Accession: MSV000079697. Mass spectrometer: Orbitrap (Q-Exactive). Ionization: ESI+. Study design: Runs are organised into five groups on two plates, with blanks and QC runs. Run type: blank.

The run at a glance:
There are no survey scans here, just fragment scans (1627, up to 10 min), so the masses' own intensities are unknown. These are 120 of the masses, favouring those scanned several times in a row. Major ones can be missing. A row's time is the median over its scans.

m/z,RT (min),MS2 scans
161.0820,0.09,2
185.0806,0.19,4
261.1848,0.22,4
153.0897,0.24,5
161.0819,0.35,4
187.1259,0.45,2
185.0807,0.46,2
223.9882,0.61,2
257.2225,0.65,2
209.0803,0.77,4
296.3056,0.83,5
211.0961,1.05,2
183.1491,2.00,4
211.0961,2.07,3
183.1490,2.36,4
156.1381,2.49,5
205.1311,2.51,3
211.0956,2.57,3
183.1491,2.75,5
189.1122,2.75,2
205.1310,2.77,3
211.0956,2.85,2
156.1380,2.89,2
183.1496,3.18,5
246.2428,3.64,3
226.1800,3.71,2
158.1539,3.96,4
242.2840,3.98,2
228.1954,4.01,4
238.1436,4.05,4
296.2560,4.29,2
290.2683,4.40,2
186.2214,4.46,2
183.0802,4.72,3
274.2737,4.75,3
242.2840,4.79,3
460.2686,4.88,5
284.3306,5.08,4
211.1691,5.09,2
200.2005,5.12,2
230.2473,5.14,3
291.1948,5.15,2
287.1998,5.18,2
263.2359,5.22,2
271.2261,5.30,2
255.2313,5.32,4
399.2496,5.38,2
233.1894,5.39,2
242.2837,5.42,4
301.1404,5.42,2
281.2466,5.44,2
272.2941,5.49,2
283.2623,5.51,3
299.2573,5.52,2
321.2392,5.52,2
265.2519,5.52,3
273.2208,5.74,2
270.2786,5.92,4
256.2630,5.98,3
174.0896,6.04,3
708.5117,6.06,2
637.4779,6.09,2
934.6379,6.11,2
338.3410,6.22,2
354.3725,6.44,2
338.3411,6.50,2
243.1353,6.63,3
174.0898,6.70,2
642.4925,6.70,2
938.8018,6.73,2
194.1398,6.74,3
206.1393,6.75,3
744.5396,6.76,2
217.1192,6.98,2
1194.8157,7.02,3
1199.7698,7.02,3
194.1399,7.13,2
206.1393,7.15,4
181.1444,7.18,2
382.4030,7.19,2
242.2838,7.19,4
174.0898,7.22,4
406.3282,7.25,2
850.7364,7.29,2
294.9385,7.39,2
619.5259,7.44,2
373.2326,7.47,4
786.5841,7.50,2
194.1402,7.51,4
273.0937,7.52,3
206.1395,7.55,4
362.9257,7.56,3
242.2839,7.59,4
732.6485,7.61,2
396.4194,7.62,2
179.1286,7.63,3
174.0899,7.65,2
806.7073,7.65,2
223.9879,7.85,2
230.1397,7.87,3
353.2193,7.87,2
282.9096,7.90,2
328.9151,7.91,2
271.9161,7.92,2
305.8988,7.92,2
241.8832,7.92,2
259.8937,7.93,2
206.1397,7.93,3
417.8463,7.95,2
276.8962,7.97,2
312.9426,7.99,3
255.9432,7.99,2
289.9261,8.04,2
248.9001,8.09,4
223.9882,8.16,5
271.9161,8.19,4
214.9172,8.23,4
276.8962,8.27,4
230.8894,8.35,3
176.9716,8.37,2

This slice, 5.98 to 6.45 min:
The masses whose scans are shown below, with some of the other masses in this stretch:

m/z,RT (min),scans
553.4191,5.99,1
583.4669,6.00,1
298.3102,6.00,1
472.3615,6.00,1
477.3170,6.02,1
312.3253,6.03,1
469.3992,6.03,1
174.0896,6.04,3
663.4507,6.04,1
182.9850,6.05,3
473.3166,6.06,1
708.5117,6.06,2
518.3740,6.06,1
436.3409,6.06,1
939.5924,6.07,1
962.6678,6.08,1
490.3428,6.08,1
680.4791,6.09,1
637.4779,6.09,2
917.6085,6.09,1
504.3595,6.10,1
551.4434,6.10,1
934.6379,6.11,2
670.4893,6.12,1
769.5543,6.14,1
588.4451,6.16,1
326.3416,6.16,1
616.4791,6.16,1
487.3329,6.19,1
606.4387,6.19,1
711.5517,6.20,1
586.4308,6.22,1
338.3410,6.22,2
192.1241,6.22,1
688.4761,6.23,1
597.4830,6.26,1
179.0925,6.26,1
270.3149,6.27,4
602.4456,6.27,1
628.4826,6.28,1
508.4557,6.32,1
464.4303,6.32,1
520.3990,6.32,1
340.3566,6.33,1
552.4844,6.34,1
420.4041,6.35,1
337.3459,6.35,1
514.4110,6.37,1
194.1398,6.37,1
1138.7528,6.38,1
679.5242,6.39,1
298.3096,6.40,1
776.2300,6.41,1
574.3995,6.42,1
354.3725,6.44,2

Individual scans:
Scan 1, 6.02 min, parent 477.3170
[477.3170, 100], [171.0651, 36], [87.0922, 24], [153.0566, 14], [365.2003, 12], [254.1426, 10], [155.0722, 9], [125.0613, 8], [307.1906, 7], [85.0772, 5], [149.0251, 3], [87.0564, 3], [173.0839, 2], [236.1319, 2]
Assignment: Ion formula C26H46NaO6+; adduct and structure open. This ion alone may not settle the call.

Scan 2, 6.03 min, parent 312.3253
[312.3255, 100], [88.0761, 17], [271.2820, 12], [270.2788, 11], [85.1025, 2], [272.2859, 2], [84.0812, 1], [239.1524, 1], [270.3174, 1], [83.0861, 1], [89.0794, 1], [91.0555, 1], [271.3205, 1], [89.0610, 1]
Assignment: Ion formula probably C20H42NO+. Estimated probability 0.69.
Assigned peaks: m/z 83.0861 C6H11+; m/z 84.0812 C5H10N+; m/z 88.0761 C4H10NO+; m/z 270.2788 C17H36NO+ (loss of C3H6); m/z 270.3174 C18H40N+ (loss of C2H2O); m/z 312.3255 C20H42NO+ precursor

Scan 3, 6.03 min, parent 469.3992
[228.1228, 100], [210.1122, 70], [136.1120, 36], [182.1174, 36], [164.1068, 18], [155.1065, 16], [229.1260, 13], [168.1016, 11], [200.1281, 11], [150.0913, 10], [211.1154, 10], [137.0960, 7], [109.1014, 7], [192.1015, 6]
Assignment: Candidate ion formulas, none certain: C27H53N2O4+ 0.74. Top candidate: [M+H]+ of C27H52N2O4. Assuming C27H53N2O4+: fragments: 228.1228 C11H18NO4+, 210.1122 C11H16NO3+, 200.1281 C10H18NO3+, 192.1015 C11H14NO2+, 182.1174 C10H16NO2+, 168.1016 C9H14NO2+, 164.1068 C10H14NO+, 155.1065 C9H15O2+, 150.0913 C9H12NO+, 137.0960 C9H13O+, 136.1120 C9H14N+, 109.1014 C8H13+.

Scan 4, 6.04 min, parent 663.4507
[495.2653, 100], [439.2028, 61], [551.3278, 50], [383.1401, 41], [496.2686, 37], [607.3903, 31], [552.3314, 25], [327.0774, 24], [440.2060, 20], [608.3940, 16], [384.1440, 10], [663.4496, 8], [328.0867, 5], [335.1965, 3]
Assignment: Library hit: Tris(2,4-di-tert-butylphenyl)phosphate; C42H63O4P; [M+H]+; CC(C)(C)c1ccc(OP(=O)(Oc2ccc(C(C)(C)C)cc2C(C)(C)C)Oc2ccc(C(C)(C)C)cc2C(C)(C)C)c(C(C)(C)C)c1.
Assigned peaks: m/z 327.0774 C18H16O4P+; m/z 383.1401 C22H24O4P+; m/z 439.2028 C26H32O4P+; m/z 495.2653 C30H40O4P+ (loss of C12H24); m/z 551.3278 C34H48O4P+ (loss of C8H16); m/z 607.3903 C38H56O4P+ (loss of C4H8); m/z 663.4496 C42H64O4P+ precursor

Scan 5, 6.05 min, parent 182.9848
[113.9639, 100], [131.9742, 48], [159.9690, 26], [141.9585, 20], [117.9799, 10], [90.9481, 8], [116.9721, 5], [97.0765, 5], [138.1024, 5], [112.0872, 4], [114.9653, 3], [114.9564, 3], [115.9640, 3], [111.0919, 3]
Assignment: Likely inorganic or metal-containing ion. Estimated probability 0.80.

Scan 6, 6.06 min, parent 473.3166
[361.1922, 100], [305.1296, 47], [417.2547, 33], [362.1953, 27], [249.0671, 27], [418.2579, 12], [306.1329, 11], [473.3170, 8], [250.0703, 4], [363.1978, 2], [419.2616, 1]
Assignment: Likely formula C29H45O3P ([M+H]+, ion C29H46O3P+). Estimated probability 0.94.
Ranked candidates for C29H45O3P [M+H]+: CC(C)(C)c1ccc(OP(C)(=O)Oc2ccc(C(C)(C)C)cc2C(C)(C)C)c(C(C)(C)C)c1 (0.25); bis(2,4-ditert-butylphenyl) methyl phosphite, COP(Oc1ccc(C(C)(C)C)cc1C(C)(C)C)Oc1ccc(C(C)(C)C)cc1C(C)(C)C (0.14); Cc1cc(C(C)(C)C)c(OP(O)Oc2ccc(C(C)(C)C)cc2C(C)(C)C)c(C(C)(C)C)c1 (0.11); other (0.50)
Assigned peaks: m/z 249.0671 C13H14O3P+; m/z 305.1296 C17H22O3P+ (loss of C12H24); m/z 361.1922 C21H30O3P+ (loss of C8H16); m/z 417.2547 C25H38O3P+ (loss of C4H8); m/z 473.3170 C29H46O3P+ precursor

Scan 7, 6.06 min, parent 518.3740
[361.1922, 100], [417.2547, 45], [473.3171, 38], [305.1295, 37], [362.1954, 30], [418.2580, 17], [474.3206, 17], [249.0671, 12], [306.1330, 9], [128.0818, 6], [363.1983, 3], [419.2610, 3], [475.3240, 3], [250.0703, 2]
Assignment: Mass differences fit C2H7N to 473.3171. Fragments with one fitting formula: 128.0818 C5H10N3O+.

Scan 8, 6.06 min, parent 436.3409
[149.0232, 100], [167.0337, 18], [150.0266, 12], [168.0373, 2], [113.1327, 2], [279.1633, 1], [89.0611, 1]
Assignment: Likely formula C26H42O4 ([M+NH4]+, ion C26H46NO4+). Estimated probability 0.84.
Ranked candidates for C26H42O4 [M+NH4]+: Dinonyl phthalate, CCCCCCCCCOC(=O)c1ccccc1C(=O)OCCCCCCCCC (0.10); dinonan-2-yl benzene-1,3-dicarboxylate, CCCCCCCC(C)OC(=O)c1cccc(C(=O)OC(C)CCCCCCC)c1 (0.03); Di(2,6-dimethyl-4-heptyl) phthalate, CC(C)CC(CC(C)C)OC(=O)c1ccccc1C(=O)OC(CC(C)C)CC(C)C (0.03); other (0.84)
Assigned peaks: m/z 149.0232 C8H5O3+; m/z 167.0337 C8H7O4+

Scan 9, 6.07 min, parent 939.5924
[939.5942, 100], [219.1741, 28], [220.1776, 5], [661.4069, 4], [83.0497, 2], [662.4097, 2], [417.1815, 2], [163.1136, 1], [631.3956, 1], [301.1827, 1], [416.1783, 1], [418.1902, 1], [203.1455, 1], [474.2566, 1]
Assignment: Likely formula C56H84O10 ([M+Na]+, ion C56H84NaO10+). Estimated probability 0.77.
Ranked candidates for C56H84O10 [M+Na]+: CC(C)(C)c1cc(CCC(=O)OCC(CO)(COC(=O)CCc2cc(C(C)(C)C)c(O)c(C(C)(C)C)c2)COC(=O)CCc2cc(C(C)(C)C)c(O)c(C(C)(C)C)c2)cc(C(C)(C)C)c1O (0.50); other (0.50)
Assigned peaks: m/z 83.0497 C5H7O+; m/z 219.1741 C15H23O+; m/z 417.1815 C28H26NaO2+; m/z 631.3956 C38H56NaO6+; m/z 661.4069 C39H58NaO7+; m/z 939.5942 C56H84NaO10+ precursor

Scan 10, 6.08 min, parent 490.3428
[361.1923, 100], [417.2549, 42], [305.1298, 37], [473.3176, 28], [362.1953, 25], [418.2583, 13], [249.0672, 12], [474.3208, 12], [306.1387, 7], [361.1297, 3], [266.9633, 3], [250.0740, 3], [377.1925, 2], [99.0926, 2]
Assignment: Elutes with scan 6, and the two masses fit one molecule, C29H45O3P, as [M+H]+ there and [M+NH4]+ here. The ion is then C29H49NO3P+.
Assigned peaks: m/z 249.0672 C13H14O3P+; m/z 305.1298 C17H22O3P+ (loss of C12H27N); m/z 361.1923 C21H30O3P+ (loss of C8H19N); m/z 417.2549 C25H38O3P+ (loss of C4H11N); m/z 473.3176 C29H46O3P+ (loss of NH3)

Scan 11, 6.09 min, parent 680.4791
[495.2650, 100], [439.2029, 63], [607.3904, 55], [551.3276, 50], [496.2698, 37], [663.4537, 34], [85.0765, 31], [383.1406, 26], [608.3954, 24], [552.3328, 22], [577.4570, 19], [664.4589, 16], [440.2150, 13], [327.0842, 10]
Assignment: Elutes with scan 4, and the two masses fit one molecule, C42H63O4P, as [M+H]+ there and [M+NH4]+ here. Likely Tris(2,4-di-tert-butylphenyl)phosphate, CC(C)(C)c1ccc(OP(=O)(Oc2ccc(C(C)(C)C)cc2C(C)(C)C)Oc2ccc(C(C)(C)C)cc2C(C)(C)C)c(C(C)(C)C)c1 (C42H63O4P, [M+NH4]+). Estimated probability 0.83.
Ranked candidates for C42H63O4P [M+NH4]+: Tris(2,4-di-tert-butylphenyl)phosphate, CC(C)(C)c1ccc(OP(=O)(Oc2ccc(C(C)(C)C)cc2C(C)(C)C)Oc2ccc(C(C)(C)C)cc2C(C)(C)C)c(C(C)(C)C)c1 (0.83); other (0.17)
Assigned peaks: m/z 383.1406 C22H24O4P+; m/z 439.2029 C26H32O4P+; m/z 495.2650 C30H40O4P+ (loss of C12H27N); m/z 551.3276 C34H48O4P+ (loss of C8H19N); m/z 607.3904 C38H56O4P+ (loss of C4H11N); m/z 663.4537 C42H64O4P+ (loss of NH3)

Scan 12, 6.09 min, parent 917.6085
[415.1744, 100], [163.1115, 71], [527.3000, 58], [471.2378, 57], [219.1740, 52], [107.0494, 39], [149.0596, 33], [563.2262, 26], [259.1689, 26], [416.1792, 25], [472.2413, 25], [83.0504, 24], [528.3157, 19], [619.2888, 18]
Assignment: Appears at about the same time as scan 9, and together they fit one molecule, C56H84O10, as [M+Na]+ there and [M+H]+ here. Likely CC(C)(C)c1cc(CCC(=O)OCC(CO)(COC(=O)CCc2cc(C(C)(C)C)c(O)c(C(C)(C)C)c2)COC(=O)CCc2cc(C(C)(C)C)c(O)c(C(C)(C)C)c2)cc(C(C)(C)C)c1O (C56H84O10, [M+H]+). Estimated probability 0.72.
Ranked candidates for C56H84O10 [M+H]+: CC(C)(C)c1cc(CCC(=O)OCC(CO)(COC(=O)CCc2cc(C(C)(C)C)c(O)c(C(C)(C)C)c2)COC(=O)CCc2cc(C(C)(C)C)c(O)c(C(C)(C)C)c2)cc(C(C)(C)C)c1O (0.72); other (0.28)
Assigned peaks: m/z 107.0494 C7H7O+ hydroxybenzyl; m/z 149.0596 C9H9O2+; m/z 163.1115 C11H15O+; m/z 219.1740 C15H23O+ (piece *Cc1cc(C(C)(C)C)c(O)c(C(C)(C)C)c1); m/z 259.1689 C17H23O2+; m/z 415.1744 C23H27O7+; m/z 471.2378 C27H35O7+; m/z 527.3000 C31H43O7+; m/z 563.2262 C32H35O9+; m/z 619.2888 C36H43O9+

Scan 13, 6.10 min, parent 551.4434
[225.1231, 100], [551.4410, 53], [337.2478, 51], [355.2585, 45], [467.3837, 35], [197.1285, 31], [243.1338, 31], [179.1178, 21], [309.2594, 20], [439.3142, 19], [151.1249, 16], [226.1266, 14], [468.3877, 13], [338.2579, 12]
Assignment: Ion formula probably C32H59N2O5+. Estimated probability 0.76.
Assigned peaks: m/z 179.1178 C10H15N2O+; m/z 197.1285 C10H17N2O2+; m/z 225.1231 C11H17N2O3+; m/z 243.1338 C11H19N2O4+; m/z 337.2478 C19H33N2O3+; m/z 338.2579 C19H34N2O3+•; m/z 355.2585 C19H35N2O4+ (loss of C13H24O); m/z 467.3837 C27H51N2O4+ (loss of C5H8O); m/z 551.4410 C32H59N2O5+ precursor

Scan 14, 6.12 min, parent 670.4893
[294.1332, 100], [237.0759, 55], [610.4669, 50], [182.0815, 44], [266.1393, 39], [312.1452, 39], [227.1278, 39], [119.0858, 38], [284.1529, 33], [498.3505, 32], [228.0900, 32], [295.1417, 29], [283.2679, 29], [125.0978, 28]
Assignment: Fragments with one fitting formula: 119.0858 C9H11+.

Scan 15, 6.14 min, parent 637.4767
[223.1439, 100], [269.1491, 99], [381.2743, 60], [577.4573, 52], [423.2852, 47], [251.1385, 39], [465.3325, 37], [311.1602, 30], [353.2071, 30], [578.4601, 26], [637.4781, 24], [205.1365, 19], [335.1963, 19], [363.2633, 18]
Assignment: Mass differences fit C2H4O2 to 577.4573.

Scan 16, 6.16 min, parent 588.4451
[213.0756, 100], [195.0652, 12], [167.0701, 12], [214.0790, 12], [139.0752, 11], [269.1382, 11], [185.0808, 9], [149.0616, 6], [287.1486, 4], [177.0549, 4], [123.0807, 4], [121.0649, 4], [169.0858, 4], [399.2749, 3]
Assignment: Likely formula C32H58O8 ([M+NH4]+, ion C32H62NO8+). Estimated probability 0.88.
Ranked candidates for C32H58O8 [M+NH4]+: tris(2-ethylhexyl) 2-acetyloxypropane-1,2,3-tricarboxylate, CCCCC(CC)COC(=O)CC(CC(=O)OCC(CC)CCCC)(OC(C)=O)C(=O)OCC(CC)CCCC (0.27); other (0.73)
Assigned peaks: m/z 121.0649 C8H9O+; m/z 123.0807 C8H11O+; m/z 139.0752 C8H11O2+; m/z 167.0701 C9H11O3+; m/z 177.0549 C10H9O3+; m/z 185.0808 C9H13O4+; m/z 195.0652 C10H11O4+; m/z 213.0756 C10H13O5+; m/z 269.1382 C14H21O5+; m/z 287.1486 C14H23O6+

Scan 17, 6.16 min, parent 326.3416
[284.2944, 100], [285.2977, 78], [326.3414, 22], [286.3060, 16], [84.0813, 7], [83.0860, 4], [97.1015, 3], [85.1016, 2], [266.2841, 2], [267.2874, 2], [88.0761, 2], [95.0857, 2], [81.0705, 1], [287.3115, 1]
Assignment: Ion formula C21H44NO+; adduct and structure open. Estimated probability 0.98.
Assigned peaks: m/z 84.0813 C5H10N+; m/z 284.2944 C18H38NO+ (loss of C3H6); m/z 326.3414 C21H44NO+ precursor

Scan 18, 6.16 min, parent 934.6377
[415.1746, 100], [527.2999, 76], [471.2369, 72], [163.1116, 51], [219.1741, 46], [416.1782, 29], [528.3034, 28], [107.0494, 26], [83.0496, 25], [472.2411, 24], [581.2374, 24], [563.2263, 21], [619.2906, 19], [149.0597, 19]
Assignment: Comes out with scan 12, and the two masses fit one molecule, C56H84O10, as [M+H]+ there and [M+NH4]+ here. Likely CC(C)(C)c1cc(CCC(=O)OCC(CO)(COC(=O)CCc2cc(C(C)(C)C)c(O)c(C(C)(C)C)c2)COC(=O)CCc2cc(C(C)(C)C)c(O)c(C(C)(C)C)c2)cc(C(C)(C)C)c1O (C56H84O10, [M+NH4]+). Estimated probability 0.75.
Ranked candidates for C56H84O10 [M+NH4]+: CC(C)(C)c1cc(CCC(=O)OCC(CO)(COC(=O)CCc2cc(C(C)(C)C)c(O)c(C(C)(C)C)c2)COC(=O)CCc2cc(C(C)(C)C)c(O)c(C(C)(C)C)c2)cc(C(C)(C)C)c1O (0.75); other (0.25)
Assigned peaks: m/z 83.0496 C5H7O+; m/z 107.0494 C7H7O+ hydroxybenzyl; m/z 149.0597 C9H9O2+; m/z 163.1116 C11H15O+; m/z 219.1741 C15H23O+ (piece *Cc1cc(C(C)(C)C)c(O)c(C(C)(C)C)c1); m/z 415.1746 C23H27O7+; m/z 471.2369 C27H35O7+; m/z 527.2999 C31H43O7+; m/z 581.2374 C32H37O10+

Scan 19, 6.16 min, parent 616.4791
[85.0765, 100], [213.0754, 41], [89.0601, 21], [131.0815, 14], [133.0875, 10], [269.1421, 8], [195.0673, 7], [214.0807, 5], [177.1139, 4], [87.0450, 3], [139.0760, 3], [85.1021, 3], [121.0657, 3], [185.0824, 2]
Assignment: Fragments with one fitting formula: 131.0815 C5H11N2O2+, 89.0601 C4H9O2+, 85.0765 C4H9N2+.

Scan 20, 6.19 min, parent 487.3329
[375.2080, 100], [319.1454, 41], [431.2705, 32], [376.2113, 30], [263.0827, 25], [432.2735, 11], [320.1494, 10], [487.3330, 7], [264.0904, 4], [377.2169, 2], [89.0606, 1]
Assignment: Likely formula C30H47O3P ([M+H]+, ion C30H48O3P+). Estimated probability 0.96. Class: Benzene and substituted derivatives.
Ranked candidates for C30H47O3P [M+H]+: CCP(=O)(Oc1ccc(C(C)(C)C)cc1C(C)(C)C)Oc1ccc(C(C)(C)C)cc1C(C)(C)C (in silico) (0.08); bis(2,4-ditert-butyl-6-methylphenyl) hydrogen phosphite, Cc1cc(C(C)(C)C)cc(C(C)(C)C)c1OP(O)Oc1c(C)cc(C(C)(C)C)cc1C(C)(C)C (0.06); bis(2,4-ditert-butylphenyl) ethyl phosphite, CCOP(Oc1ccc(C(C)(C)C)cc1C(C)(C)C)Oc1ccc(C(C)(C)C)cc1C(C)(C)C (0.04); bis(2,6-ditert-butyl-4-methylphenyl) hydrogen phosphite, Cc1cc(C(C)(C)C)c(OP(O)Oc2c(C(C)(C)C)cc(C)cc2C(C)(C)C)c(C(C)(C)C)c1 (0.04); other (0.78)
Assigned peaks: m/z 263.0827 C14H16O3P+; m/z 319.1454 C18H24O3P+ (loss of C12H24); m/z 375.2080 C22H32O3P+ (loss of C8H16); m/z 431.2705 C26H40O3P+ (loss of C4H8); m/z 487.3330 C30H48O3P+ precursor

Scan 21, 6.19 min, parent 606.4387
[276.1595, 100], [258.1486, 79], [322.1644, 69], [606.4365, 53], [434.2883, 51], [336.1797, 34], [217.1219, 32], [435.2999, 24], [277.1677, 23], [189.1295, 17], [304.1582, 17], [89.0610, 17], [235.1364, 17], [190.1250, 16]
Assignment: Unassigned.

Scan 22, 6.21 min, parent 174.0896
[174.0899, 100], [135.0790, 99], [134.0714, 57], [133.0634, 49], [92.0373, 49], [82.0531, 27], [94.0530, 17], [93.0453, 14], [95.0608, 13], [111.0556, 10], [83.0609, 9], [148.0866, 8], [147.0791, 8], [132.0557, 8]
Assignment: Fragments with one fitting formula: 134.0714 C7H8N3+, 132.0557 C7H6N3+, 111.0556 C5H7N2O+, 95.0608 C5H7N2+, 83.0609 C4H7N2+.

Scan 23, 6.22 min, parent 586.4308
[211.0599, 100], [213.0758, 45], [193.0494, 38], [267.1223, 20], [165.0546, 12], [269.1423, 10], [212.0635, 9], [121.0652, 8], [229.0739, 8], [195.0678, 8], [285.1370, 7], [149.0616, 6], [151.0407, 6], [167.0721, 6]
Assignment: Ion formula probably C32H60NO8+. Estimated probability 0.62.
Assigned peaks: m/z 121.0652 C8H9O+; m/z 165.0546 C9H9O3+; m/z 193.0494 C10H9O4+; m/z 211.0599 C10H11O5+; m/z 213.0758 C10H13O5+; m/z 267.1223 C14H19O5+; m/z 269.1423 C17H19NO2+•

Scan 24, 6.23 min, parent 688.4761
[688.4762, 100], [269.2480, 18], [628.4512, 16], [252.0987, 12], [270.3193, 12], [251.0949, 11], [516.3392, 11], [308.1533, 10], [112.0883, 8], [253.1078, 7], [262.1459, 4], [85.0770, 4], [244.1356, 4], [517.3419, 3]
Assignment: Fragments with one fitting formula: 85.0770 C4H9N2+.

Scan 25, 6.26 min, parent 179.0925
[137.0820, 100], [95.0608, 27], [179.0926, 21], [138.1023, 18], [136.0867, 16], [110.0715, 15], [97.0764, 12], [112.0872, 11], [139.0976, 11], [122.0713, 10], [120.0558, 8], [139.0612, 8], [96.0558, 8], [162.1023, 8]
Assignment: Likely formula C8H10N4O ([M+H]+, ion C8H11N4O+). Estimated probability 0.84.
Assigned peaks: m/z 95.0608 C5H7N2+ (loss of C3H4N2O); m/z 96.0558 C4H6N3+ (loss of C4H5NO); m/z 97.0764 C5H9N2+ (loss of C3H2N2O); m/z 110.0715 C5H8N3+ (loss of C3H3NO); m/z 112.0872 C5H10N3+ (loss of C3HNO); m/z 120.0558 C6H6N3+ (loss of C2H5NO); m/z 122.0713 C6H8N3+ (loss of C2H3NO); m/z 136.0867 C7H10N3+ (loss of HNCO); m/z 137.0820 C6H9N4+ (loss of C2H2O); m/z 139.0612 C5H7N4O+ (loss of C3H4); m/z 179.0926 C8H11N4O+ precursor

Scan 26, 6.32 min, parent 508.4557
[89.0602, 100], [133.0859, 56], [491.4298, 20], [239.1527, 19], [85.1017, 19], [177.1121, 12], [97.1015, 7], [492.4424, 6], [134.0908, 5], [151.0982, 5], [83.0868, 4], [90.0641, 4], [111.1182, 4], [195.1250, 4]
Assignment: [M+NH4]+ of C28H58O6; a weak lead is 2-[2-[2-[2-(2-octadecoxyethoxy)ethoxy]ethoxy]ethoxy]ethanol, CCCCCCCCCCCCCCCCCCOCCOCCOCCOCCOCCO or something close to it. Estimated probability 0.60. Class: Organooxygen compounds.
Assigned peaks: m/z 85.1017 C6H13+; m/z 97.1015 C7H13+; m/z 491.4298 C28H59O6+ (loss of NH3)

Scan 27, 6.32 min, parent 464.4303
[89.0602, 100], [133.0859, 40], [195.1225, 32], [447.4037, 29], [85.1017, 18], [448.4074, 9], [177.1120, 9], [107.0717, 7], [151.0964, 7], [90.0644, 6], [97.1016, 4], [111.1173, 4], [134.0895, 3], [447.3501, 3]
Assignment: [M+NH4]+ of C26H54O5; a weak lead is 2-[2-[2-(2-octadecoxyethoxy)ethoxy]ethoxy]ethanol, CCCCCCCCCCCCCCCCCCOCCOCCOCCOCCO or something close to it. Estimated probability 0.69.
Assigned peaks: m/z 85.1017 C6H13+; m/z 97.1016 C7H13+; m/z 151.0964 C6H15O4+; m/z 195.1225 C8H19O5+; m/z 447.4037 C26H55O5+ (loss of NH3)

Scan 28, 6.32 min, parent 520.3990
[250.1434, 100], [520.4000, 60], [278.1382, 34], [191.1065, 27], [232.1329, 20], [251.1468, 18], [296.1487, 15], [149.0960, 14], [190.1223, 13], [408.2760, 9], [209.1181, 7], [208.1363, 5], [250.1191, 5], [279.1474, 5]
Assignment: Candidate ion formulas, none certain: C31H54NO5+ 0.78. Assuming C31H54NO5+: assigned product ions: 408.2760 C23H38NO5+, 296.1487 C15H22NO5+, 278.1382 C15H20NO4+, 250.1434 C14H20NO3+, 232.1329 C14H18NO2+, 209.1181 C12H17O3+, 191.1065 C12H15O2+, 190.1223 C12H16NO+, 149.0960 C10H13O+.

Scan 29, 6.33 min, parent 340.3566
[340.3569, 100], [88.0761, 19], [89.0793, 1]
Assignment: Ion formula probably C22H46NO+. Estimated probability 0.72.
Assigned peaks: m/z 88.0761 C4H10NO+; m/z 340.3569 C22H46NO+ precursor

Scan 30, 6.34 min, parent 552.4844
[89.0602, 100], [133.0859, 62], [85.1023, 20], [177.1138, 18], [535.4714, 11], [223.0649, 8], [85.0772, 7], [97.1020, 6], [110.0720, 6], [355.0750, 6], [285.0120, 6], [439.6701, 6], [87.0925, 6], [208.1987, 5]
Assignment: Likely formula C30H62O7 ([M+NH4]+, ion C30H66NO7+). A better scan would help confirm this. Estimated probability 0.88.
Assigned peaks: m/z 85.1023 C6H13+; m/z 97.1020 C7H13+

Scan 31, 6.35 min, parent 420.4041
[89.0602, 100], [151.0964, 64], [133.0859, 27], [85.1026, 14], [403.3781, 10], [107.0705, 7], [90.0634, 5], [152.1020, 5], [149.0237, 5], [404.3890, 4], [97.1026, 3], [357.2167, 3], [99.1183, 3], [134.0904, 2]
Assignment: [M+NH4]+ of C24H50O4; a weak lead is 2-[2-(2-octadecoxyethoxy)ethoxy]ethanol, CCCCCCCCCCCCCCCCCCOCCOCCOCCO or something close to it. Estimated probability 0.66.
Assigned peaks: m/z 107.0705 C4H11O3+; m/z 151.0964 C6H15O4+; m/z 403.3781 C24H51O4+ (loss of NH3)

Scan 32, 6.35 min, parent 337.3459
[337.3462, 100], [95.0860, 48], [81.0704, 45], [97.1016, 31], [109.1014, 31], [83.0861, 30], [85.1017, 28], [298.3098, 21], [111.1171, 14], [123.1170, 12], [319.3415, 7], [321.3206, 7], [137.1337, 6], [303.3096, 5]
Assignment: Ion formula C23H45O+; adduct and structure open. This ion alone may not settle the call. Estimated probability 0.95.
Assigned peaks: m/z 81.0704 C6H9+; m/z 83.0861 C6H11+; m/z 85.1017 C6H13+; m/z 95.0860 C7H11+; m/z 97.1016 C7H13+; m/z 109.1014 C8H13+; m/z 111.1171 C8H15+; m/z 123.1170 C9H15+; m/z 137.1337 C10H17+; m/z 337.3462 C23H45O+ precursor

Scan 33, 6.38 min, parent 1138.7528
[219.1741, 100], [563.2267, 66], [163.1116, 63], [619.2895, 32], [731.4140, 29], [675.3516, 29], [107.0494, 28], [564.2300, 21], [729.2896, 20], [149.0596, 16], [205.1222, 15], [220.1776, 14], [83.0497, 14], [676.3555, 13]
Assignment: Ion formula probably C69H104NO12+. Estimated probability 0.55.
Ranked candidates for C69H100O12 [M+NH4]+: CC(C)(C)c1cc(CCC(=O)OC(OC(=O)CCc2cc(C(C)(C)C)c(O)c(C(C)(C)C)c2)(OC(=O)CCc2cc(C(C)(C)C)c(O)c(C(C)(C)C)c2)OC(=O)CCc2cc(C(C)(C)C)c(O)c(C(C)(C)C)c2)cc(C(C)(C)C)c1O (0.11); CC(C)(C)c1cc(CCC(=O)OCC(COC(=O)CCc2cc(C(C)(C)C)c(O)c(C(C)(C)C)c2)(COC(=O)CCc2cc(C(C)(C)C)c(O)c(C(C)(C)C)c2)COC(=O)CCc2cc(C(C)(C)C)c(O)c(C(C)(C)C)c2)ccc1O (0.09); other (0.80)
Assigned peaks: m/z 83.0497 C5H7O+; m/z 107.0494 C7H7O+; m/z 149.0596 C9H9O2+; m/z 163.1116 C11H15O+; m/z 205.1222 C13H17O2+; m/z 219.1741 C15H23O+; m/z 675.3516 C40H51O9+; m/z 729.2896 C41H45O12+; m/z 731.4140 C44H59O9+

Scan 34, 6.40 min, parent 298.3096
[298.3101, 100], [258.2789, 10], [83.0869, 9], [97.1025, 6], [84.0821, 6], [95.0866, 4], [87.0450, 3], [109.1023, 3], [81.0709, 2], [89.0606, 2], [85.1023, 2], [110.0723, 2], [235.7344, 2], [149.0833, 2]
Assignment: Ion formula C19H40NO+; adduct and structure open.

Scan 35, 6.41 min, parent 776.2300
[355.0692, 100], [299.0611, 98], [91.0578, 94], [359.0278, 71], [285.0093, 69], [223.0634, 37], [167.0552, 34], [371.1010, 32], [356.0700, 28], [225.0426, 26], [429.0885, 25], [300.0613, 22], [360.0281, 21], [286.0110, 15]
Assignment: Likely siloxane background ion. Estimated probability 0.95.

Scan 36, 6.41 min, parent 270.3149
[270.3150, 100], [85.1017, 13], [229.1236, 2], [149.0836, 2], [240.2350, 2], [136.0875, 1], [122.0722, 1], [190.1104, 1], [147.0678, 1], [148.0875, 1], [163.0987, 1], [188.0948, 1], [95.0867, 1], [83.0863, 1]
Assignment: Ion formula C18H40N+; adduct and structure open. Estimated probability 1.00.
Assigned peaks: m/z 83.0863 C6H11+; m/z 85.1017 C6H13+ (loss of C12H27N); m/z 270.3150 C18H40N+ precursor

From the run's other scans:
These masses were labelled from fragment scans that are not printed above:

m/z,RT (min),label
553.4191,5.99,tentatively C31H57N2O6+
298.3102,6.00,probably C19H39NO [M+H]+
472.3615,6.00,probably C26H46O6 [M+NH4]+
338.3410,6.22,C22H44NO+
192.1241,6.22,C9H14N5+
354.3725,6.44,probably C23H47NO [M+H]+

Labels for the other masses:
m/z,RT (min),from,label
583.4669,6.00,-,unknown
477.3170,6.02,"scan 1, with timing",probably [M+Na]+ of the molecule that gives 472.3615 (C26H46O6)
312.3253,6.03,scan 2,tentatively C20H42NO+
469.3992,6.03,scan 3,unknown
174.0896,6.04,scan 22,unknown
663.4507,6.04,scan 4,"putatively Tris(2,4-di-tert-butylphenyl)phosphate, C42H63O4P [M+H]+, usually a lab contaminant"
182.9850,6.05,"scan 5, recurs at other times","probably an inorganic or metal-containing ion (perhaps background, or a peak's tail)"
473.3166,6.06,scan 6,probably C29H45O3P [M+H]+
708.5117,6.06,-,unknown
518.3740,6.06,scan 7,unknown
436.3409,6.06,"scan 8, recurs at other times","probably C26H42O4 [M+NH4]+ (perhaps background, or a peak's tail)"
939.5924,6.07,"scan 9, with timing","probably [M+Na]+ of the molecule that gives 917.6085 (C56H84O10), usually a lab contaminant"
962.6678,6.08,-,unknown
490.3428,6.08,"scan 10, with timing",probably [M+NH4]+ of the molecule that gives 473.3166 (C29H45O3P)
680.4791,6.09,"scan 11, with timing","probably [M+NH4]+ of the molecule that gives 663.4507 (putatively Tris(2,4-di-tert-butylphenyl)phosphate), usually a lab contaminant"
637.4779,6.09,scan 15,unknown
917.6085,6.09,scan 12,"likely CC(C)(C)c1cc(CCC(=O)OCC(CO)(COC(=O)CCc2cc(C(C)(C)C)c(O)c(C(C)(C)C)c2)COC(=O)CCc2cc(C(C)(C)C)c(O)c(C(C)(C)C)c2)cc(C(C)(C)C)c1O, C56H84O10 [M+H]+, usually a lab contaminant"
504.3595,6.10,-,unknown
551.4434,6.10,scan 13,tentatively C32H59N2O5+
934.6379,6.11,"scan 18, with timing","probably [M+NH4]+ of the molecule that gives 917.6085 (C56H84O10), usually a lab contaminant"
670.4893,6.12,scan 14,unknown
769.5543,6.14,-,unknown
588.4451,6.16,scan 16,probably C32H58O8 [M+NH4]+
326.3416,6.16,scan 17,C21H44NO+
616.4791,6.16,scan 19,unknown
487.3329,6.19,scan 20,probably C30H47O3P [M+H]+
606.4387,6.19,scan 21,unknown
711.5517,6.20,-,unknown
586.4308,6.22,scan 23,tentatively C32H60NO8+
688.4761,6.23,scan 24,unknown
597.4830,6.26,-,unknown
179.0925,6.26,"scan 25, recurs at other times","probably C8H10N4O [M+H]+ (perhaps background, or a peak's tail)"
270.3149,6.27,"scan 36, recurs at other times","C18H40N+ (perhaps background, or a peak's tail)"
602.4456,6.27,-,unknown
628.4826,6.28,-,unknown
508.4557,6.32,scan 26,"tentatively 2-[2-[2-[2-(2-octadecoxyethoxy)ethoxy]ethoxy]ethoxy]ethanol or an isomer, C28H58O6 [M+NH4]+, usually a lab contaminant"
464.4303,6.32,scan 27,"tentatively 2-[2-[2-(2-octadecoxyethoxy)ethoxy]ethoxy]ethanol or an isomer, C26H54O5 [M+NH4]+, usually a lab contaminant"
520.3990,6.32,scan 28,unknown
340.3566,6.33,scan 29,tentatively C22H46NO+
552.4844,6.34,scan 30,probably C30H62O7 [M+NH4]+
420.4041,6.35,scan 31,"tentatively 2-[2-(2-octadecoxyethoxy)ethoxy]ethanol or an isomer, C24H50O4 [M+NH4]+, usually a lab contaminant"
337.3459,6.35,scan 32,probably C23H45O+
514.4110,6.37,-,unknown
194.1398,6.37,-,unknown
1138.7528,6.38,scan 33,tentatively C69H104NO12+
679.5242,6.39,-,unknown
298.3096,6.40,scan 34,probably C19H40NO+
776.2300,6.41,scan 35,probably a siloxane background ion
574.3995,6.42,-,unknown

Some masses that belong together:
- At 6.00 min, 2 masses probably come from one molecule, C26H46O6: 472.3615 [M+NH4]+ and 477.3170 [M+Na]+.
- At 6.04 min, 2 masses probably come from one molecule, putatively Tris(2,4-di-tert-butylphenyl)phosphate (C42H63O4P), usually a lab contaminant: 663.4507 [M+H]+ and 680.4791 [M+NH4]+.
- At 6.06 min, 2 masses probably come from one molecule, C29H45O3P: 473.3166 [M+H]+ and 490.3428 [M+NH4]+.
- At 6.09 min, 3 masses probably come from one molecule, likely CC(C)(C)c1cc(CCC(=O)OCC(CO)(COC(=O)CCc2cc(C(C)(C)C)c(O)c(C(C)(C)C)c2)COC(=O)CCc2cc(C(C)(C)C)c(O)c(C(C)(C)C)c2)cc(C(C)(C)C)c1O (C56H84O10), usually a lab contaminant: 917.6085 [M+H]+, 939.5924 [M+Na]+ and 934.6379 [M+NH4]+.